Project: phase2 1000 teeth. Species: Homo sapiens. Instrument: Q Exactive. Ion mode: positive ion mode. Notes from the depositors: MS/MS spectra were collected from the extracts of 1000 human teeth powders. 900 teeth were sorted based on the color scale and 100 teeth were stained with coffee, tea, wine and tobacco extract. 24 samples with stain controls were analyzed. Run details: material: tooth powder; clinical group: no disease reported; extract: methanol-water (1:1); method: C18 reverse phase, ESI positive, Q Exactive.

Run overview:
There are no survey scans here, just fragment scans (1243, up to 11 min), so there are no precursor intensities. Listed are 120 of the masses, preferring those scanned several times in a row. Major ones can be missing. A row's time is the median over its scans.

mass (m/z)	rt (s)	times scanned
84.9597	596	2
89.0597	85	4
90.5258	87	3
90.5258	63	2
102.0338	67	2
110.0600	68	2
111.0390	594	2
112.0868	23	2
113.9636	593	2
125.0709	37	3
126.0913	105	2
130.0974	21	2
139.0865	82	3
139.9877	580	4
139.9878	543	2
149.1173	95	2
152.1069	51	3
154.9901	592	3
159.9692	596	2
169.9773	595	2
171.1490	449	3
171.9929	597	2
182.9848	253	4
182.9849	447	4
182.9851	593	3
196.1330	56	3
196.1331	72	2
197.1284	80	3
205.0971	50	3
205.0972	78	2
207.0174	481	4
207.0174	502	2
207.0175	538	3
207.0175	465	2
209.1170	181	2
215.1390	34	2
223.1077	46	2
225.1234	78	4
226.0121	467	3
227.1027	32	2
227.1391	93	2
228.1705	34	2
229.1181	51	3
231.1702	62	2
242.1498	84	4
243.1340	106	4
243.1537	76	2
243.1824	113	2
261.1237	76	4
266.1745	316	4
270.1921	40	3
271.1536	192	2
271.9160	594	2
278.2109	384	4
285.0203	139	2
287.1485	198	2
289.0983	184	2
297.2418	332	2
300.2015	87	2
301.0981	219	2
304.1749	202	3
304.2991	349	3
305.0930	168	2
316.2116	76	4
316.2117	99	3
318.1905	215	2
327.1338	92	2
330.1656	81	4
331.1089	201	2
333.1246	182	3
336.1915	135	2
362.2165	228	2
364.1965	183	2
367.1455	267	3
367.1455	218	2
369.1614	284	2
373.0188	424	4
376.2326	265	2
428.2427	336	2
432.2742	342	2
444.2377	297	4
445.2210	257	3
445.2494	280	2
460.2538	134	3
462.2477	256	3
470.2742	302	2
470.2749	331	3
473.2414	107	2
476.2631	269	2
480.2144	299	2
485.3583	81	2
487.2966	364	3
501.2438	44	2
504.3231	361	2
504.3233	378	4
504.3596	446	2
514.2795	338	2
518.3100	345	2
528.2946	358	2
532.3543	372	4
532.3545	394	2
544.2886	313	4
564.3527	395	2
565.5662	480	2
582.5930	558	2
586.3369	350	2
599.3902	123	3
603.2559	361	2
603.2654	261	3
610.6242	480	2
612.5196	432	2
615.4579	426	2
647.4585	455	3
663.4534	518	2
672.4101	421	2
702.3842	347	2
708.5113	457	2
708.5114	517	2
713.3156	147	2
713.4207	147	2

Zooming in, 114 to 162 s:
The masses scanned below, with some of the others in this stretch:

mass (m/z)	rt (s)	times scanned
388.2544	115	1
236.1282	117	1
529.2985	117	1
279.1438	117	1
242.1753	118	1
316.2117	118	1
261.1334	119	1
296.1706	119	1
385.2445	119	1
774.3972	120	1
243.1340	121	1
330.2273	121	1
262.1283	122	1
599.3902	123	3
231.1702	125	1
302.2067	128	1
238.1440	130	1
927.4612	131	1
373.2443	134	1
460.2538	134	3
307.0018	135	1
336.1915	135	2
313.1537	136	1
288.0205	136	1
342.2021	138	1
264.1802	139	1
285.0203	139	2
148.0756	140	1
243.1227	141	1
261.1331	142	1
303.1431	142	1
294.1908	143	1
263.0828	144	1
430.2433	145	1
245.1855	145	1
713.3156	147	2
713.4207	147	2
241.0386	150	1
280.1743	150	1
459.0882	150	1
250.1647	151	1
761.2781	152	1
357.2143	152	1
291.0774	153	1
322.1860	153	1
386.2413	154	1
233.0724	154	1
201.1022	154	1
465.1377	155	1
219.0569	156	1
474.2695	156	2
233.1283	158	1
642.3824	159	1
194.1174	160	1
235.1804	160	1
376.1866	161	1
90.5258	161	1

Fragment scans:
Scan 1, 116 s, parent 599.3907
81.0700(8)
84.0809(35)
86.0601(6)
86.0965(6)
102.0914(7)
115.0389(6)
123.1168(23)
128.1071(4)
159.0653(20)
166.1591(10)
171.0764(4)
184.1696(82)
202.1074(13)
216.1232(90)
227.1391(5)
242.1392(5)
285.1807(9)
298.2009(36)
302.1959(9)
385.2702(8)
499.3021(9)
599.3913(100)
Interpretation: Assigned product ions: 298.2009 C16H28NO4+, 216.1232 C10H18NO4+, 184.1696 C11H22NO+, 84.0809 C5H10N+. Tentative composition C31H55N2O9+.

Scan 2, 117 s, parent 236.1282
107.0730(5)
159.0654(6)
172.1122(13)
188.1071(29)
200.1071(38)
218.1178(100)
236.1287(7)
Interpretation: Assigned ions: 218.1178 C13H16NO2+, 200.1071 C13H14NO+, 188.1071 C12H14NO+. C13H18NO3+; most likely C13H17NO3 as [M+H]+. No structure assigned.

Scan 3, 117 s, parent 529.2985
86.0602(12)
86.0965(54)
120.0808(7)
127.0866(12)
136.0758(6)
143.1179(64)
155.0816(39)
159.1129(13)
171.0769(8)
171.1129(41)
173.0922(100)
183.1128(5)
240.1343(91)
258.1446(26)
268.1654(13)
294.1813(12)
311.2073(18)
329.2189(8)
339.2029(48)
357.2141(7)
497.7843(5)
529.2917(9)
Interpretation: Fragments with one fitting formula: 159.1129 C7H15N2O2+, 155.0816 C7H11N2O2+, 143.1179 C7H15N2O+, 86.0965 C5H12N+, 86.0602 C4H8NO+. Commonly read as 86.0965 (leucine or isoleucine immonium), though other structures fit.

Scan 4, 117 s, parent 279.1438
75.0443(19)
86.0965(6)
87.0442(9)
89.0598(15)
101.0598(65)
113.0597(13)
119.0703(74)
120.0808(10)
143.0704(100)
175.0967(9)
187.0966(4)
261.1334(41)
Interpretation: Candidate ion formulas, none certain: C12H23O7+, score 0.82; C13H19N4O3+, score 0.16. Top candidate: [M+H]+ of C12H22O7. Assuming C12H23O7+: assigned product ions: 261.1334 C12H21O6+, 143.0704 C7H11O3+, 119.0703 C5H11O3+, 101.0598 C5H9O2+, 89.0598 C4H9O2+, 75.0443 C3H7O2+. Precursor loses H2O to 261.1334.

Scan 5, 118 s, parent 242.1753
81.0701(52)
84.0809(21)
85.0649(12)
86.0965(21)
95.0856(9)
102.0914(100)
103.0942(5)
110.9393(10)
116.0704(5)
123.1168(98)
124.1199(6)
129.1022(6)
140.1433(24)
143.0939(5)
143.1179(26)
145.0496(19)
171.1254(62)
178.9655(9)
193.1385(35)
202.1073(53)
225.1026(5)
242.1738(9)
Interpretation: Tentative composition C13H24NO3+. This spectrum alone may not be enough to confirm it.

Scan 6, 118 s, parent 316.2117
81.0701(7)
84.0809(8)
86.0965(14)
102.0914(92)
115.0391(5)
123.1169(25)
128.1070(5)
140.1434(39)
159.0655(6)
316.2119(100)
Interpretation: Fragments: 140.1434 C9H18N+, 123.1169 C9H15+, 102.0914 C5H12NO+, 86.0965 C5H12N+, 84.0809 C5H10N+, 81.0701 C6H9+. C16H30NO5+; most likely C16H29NO5 as [M+H]+. No structure assigned. Class: Fatty Acyls.
Ranked candidates for C16H29NO5 [M+H]+: 50% COC(=O)CCC(=O)OCCN1C(C)(C)CC(O)CC1(C)C | 6% C=C(CC(=O)OC)OOCCN1C(C)(C)CC(O)CC1(C)C | 44% not listed

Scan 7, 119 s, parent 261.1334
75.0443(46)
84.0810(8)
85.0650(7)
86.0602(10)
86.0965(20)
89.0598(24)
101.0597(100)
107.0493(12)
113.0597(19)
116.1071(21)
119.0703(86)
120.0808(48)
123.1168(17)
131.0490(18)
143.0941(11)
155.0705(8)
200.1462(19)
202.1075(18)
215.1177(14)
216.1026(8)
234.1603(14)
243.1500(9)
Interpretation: Fragments with one fitting formula: 120.0808 C8H10N+, 119.0703 C5H11O3+, 101.0597 C5H9O2+, 89.0598 C4H9O2+, 75.0443 C3H7O2+. Commonly read as 120.0808 (phenylalanine immonium), 89.0598 (polyethylene glycol unit), though other structures fit.

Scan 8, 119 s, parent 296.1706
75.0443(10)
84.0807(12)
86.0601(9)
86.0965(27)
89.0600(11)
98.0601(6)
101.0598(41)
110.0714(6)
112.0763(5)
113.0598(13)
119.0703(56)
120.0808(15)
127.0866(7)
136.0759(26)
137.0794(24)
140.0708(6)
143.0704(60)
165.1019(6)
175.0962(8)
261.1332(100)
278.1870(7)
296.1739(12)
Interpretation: Fragment formulas: 261.1332 C12H21O6+, 143.0704 C7H11O3+, 119.0703 C5H11O3+, 113.0598 C6H9O2+, 101.0598 C5H9O2+, 89.0600 C4H9O2+. The ion is C12H26NO7+.

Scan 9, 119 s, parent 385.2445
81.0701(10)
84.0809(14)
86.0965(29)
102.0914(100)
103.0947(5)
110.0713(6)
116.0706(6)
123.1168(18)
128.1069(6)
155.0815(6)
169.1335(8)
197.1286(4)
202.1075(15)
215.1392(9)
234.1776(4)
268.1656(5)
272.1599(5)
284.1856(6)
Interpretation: Tentative composition C18H33N4O5+. A better scan would help confirm this.

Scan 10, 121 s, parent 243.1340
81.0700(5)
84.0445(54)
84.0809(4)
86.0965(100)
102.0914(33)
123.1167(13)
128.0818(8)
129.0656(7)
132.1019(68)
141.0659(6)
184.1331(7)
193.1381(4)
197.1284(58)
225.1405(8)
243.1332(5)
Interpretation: Assigned product ions: 197.1284 C10H17N2O2+, 132.1019 C6H14NO2+, 123.1167 C9H15+, 102.0914 C5H12NO+, 86.0965 C5H12N+, 84.0445 C4H6NO+. The ion is C11H19N2O4+. Class: Carboxylic acids and derivatives.
Ranked candidates: 22% Pyroglutamylleucine, CC(C)CC(NC(=O)C1CCC(=O)N1)C(=O)O as [M+H]+ | 11% CC(C)CC1NC(=O)C(CCC(=O)O)NC1=O as [M+H]+ | 6% Glu-Leu, CC(C)CC(NC(=O)C(N)CCC(=O)O)C(=O)O as [M+H-H2O]+ | 4% PyroglutamylIsoleucine, CCC(C)C(NC(=O)C1CCC(=O)N1)C(=O)O as [M+H]+ | 57% not listed

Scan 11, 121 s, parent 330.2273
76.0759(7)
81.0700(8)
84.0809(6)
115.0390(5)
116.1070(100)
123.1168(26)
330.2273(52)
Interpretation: Peaks explained: 123.1168 C9H15+, 116.1070 C6H14NO+, 81.0700 C6H9+, 76.0759 C3H10NO+. C17H32NO5+; most likely C17H31NO5 as [M+H]+. No structure assigned. Class: Fatty Acyls.
Ranked candidates for C17H31NO5 [M+H]+: 9% COCCN1C(C)(C)CC(OC(=O)CCCC(=O)O)CC1(C)C (in silico) | 6% COCCN1C(C)(C)CC(OC(=O)CCC(=O)OC)CC1(C)C (in silico) | 85% not listed

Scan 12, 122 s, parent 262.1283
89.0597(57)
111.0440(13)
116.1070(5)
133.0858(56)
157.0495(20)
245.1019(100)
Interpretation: Assigned product ions: 245.1019 C11H17O6+, 89.0597 C4H9O2+. The ion is C11H20NO6+.

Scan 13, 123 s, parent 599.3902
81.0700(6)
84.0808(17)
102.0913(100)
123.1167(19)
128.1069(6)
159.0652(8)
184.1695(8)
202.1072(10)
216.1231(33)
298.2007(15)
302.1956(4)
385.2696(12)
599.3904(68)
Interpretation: Candidate ion formulas, none certain: C31H55N2O9+, score 0.26. Fragments with one fitting formula: 123.1167 C9H15+, 84.0808 C5H10N+, 81.0700 C6H9+. Commonly read as 84.0808 (lysine or pipecolate immonium), though other structures fit.

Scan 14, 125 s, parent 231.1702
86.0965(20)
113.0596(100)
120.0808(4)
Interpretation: Fragments: 120.0808 C8H10N+, 113.0596 C6H9O2+, 86.0965 C5H12N+. C11H23N2O3+; most likely C11H22N2O3 as [M+H]+. No structure assigned. Class: Carboxylic acids and derivatives.

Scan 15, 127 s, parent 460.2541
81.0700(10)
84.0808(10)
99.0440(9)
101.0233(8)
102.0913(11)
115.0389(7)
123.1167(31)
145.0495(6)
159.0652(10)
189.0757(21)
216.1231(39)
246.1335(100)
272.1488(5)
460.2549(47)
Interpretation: Peaks explained: 246.1335 C11H20NO5+, 216.1231 C10H18NO4+. C22H38NO9+; most likely C22H37NO9 as [M+H]+. No structure assigned.
Ranked candidates for C22H37NO9 [M+H]+: 20% COC(=O)CCC(=O)OC1CC(C)(C)N(CCOC(=O)CCC(=O)OCCO)C(C)(C)C1 (in silico) | 80% not listed

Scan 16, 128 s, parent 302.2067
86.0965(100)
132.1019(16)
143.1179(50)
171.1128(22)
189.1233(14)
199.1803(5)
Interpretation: Fragment formulas: 143.1179 C7H15N2O+, 86.0965 C5H12N+. C14H28N3O4+; most likely C14H27N3O4 as [M+H]+. No structure assigned.
Ranked candidates for C14H27N3O4 [M+H]+: 13% CC(C)CC(N)C(=O)NCC(=O)NC(CC(C)C)C(=O)O | 8% Leu-Gly-Ile, CCC(C)C(NC(=O)CNC(=O)C(N)CC(C)C)C(=O)O | 7% Ile-Gly-Leu, CCC(C)C(N)C(=O)NCC(=O)NC(CC(C)C)C(=O)O | 5% Ile-Gly-Ile, CCC(C)C(N)C(=O)NCC(=O)NC(C(=O)O)C(C)CC | 67% not listed

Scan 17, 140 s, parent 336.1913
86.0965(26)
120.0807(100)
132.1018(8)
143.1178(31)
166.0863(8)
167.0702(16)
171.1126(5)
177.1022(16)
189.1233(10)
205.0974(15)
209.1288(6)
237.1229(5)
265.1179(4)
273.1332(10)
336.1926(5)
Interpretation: Assigned ions: 143.1178 C7H15N2O+, 120.0807 C8H10N+. [M+H]+ of C17H25N3O4; a weak lead is Gly-Leu-Phe, CC(C)CC(NC(=O)CN)C(=O)NC(Cc1ccccc1)C(=O)O or something close to it.
Ranked candidates for C17H25N3O4 [M+H]+: 29% Gly-Leu-Phe, CC(C)CC(NC(=O)CN)C(=O)NC(Cc1ccccc1)C(=O)O | 5% Gly-Phe-Leu, CC(C)CC(NC(=O)C(Cc1ccccc1)NC(=O)CN)C(=O)O | 5% Gly-Phe-Ile, CCC(C)C(NC(=O)C(Cc1ccccc1)NC(=O)CN)C(=O)O | 5% Gly-Ile-Phe, CCC(C)C(NC(=O)CN)C(=O)NC(Cc1ccccc1)C(=O)O | 56% not listed

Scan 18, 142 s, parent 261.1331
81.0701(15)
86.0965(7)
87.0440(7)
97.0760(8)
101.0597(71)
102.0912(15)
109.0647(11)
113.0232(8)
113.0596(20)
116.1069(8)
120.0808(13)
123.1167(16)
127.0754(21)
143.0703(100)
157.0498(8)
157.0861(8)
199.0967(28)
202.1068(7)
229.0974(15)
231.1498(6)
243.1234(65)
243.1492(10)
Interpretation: Peaks explained: 243.1234 C12H19O5+, 199.0967 C10H15O4+, 143.0703 C7H11O3+, 101.0597 C5H9O2+. Level 4: C12H20O6 | [M+H]+.

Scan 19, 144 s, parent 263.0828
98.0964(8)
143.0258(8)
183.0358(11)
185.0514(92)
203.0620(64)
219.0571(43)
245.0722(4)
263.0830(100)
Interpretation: Formula only (level 4): ion C14H16O3P+; adduct uncertain.

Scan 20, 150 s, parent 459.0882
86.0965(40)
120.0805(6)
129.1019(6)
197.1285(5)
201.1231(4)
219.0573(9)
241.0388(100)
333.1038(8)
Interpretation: Fragments with one fitting formula: 120.0805 C8H10N+, 86.0965 C5H12N+. Commonly read as 86.0965 (leucine or isoleucine immonium), though other structures fit.

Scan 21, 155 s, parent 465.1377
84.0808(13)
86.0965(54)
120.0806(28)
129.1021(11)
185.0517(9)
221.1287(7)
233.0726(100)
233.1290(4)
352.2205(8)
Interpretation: The ion at 233.0726 would be the monomer if this is a proton-bound dimer. Candidate ion formulas, none certain: C16H26N4O10P+, score 0.25. Fragments with one fitting formula: 120.0806 C8H10N+, 86.0965 C5H12N+, 84.0808 C5H10N+. Commonly read as 120.0806 (phenylalanine immonium), 86.0965 (leucine or isoleucine immonium), though other structures fit.

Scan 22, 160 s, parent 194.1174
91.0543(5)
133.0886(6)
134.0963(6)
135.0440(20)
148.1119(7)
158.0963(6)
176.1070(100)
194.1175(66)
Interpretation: Assigned ions: 176.1070 C11H14NO+, 158.0963 C11H12N+, 148.1119 C10H14N+. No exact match. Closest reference: 5-acetyl-2,6-dimethyl-2,3-dihydro-1H-pyridin-4-one, CC(=O)C1=C(C)NC(C)CC1=O ([M+H]+ 168.1019), shifted by +26.0157 (+C2H2). Formula C11H15NO2, [M+H]+. The formula is firmer than the structure.

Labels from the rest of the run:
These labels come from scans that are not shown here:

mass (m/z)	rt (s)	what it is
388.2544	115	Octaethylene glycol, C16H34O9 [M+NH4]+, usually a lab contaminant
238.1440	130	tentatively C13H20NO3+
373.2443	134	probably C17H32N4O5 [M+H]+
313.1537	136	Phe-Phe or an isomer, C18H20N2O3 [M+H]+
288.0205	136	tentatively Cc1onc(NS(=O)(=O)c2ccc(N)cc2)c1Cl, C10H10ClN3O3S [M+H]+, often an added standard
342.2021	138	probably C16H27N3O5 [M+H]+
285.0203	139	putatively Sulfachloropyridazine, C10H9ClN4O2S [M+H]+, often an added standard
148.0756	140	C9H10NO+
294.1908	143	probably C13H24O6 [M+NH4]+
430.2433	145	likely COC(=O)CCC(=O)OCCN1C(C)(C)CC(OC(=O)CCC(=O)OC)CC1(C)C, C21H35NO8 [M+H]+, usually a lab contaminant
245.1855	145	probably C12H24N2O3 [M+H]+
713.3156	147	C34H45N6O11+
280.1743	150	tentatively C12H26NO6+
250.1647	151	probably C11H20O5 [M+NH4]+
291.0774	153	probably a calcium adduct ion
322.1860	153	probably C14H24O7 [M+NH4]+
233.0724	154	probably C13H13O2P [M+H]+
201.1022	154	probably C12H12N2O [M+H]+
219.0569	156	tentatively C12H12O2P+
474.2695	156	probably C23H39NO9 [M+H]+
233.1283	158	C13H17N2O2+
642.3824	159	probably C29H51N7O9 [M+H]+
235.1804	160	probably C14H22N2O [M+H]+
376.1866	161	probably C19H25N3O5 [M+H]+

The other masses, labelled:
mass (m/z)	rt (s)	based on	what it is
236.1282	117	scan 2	probably C13H17NO3 [M+H]+
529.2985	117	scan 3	no label
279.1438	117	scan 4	no label
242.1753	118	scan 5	tentatively C13H24NO3+
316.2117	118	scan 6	probably C16H29NO5 [M+H]+
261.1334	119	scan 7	no label
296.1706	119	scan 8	C12H26NO7+
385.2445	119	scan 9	tentatively C18H33N4O5+
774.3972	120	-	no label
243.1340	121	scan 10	C11H19N2O4+
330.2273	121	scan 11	probably C17H31NO5 [M+H]+
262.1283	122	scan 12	C11H20NO6+
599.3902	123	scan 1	tentatively C31H55N2O9+
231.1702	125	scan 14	probably C11H22N2O3 [M+H]+
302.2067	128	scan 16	probably C14H27N3O4 [M+H]+
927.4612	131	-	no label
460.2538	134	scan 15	probably C22H37NO9 [M+H]+
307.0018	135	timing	probably [M+Na]+ of the molecule that gives 285.0203 (putatively Sulfachloropyridazine), often an added standard
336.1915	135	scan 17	tentatively Gly-Leu-Phe or an isomer, C17H25N3O4 [M+H]+
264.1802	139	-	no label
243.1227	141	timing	probably [M+H-H2O]+ of the molecule that gives 261.1331 (C12H20O6)
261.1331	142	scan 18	probably C12H20O6 [M+H]+
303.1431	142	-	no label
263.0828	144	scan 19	C14H16O3P+
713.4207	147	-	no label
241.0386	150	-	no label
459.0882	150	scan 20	no label
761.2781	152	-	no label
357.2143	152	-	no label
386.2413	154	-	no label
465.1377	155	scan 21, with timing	probably [2M+H]+ of the molecule that gives 233.0724 (C13H13O2P)
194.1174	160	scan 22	probably C11H15NO2 [M+H]+
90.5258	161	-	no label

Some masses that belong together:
- At 139 s, 2 masses probably come from one molecule, putatively Sulfachloropyridazine (C10H9ClN4O2S), often an added standard: 285.0203 [M+H]+ and 307.0018 [M+Na]+.
- At 142 s, 2 masses probably come from one molecule, C12H20O6: 261.1331 [M+H]+ and 243.1227 [M+H-H2O]+.
- At 154 s, 2 masses probably come from one molecule, C13H13O2P: 233.0724 [M+H]+ and 465.1377 [2M+H]+.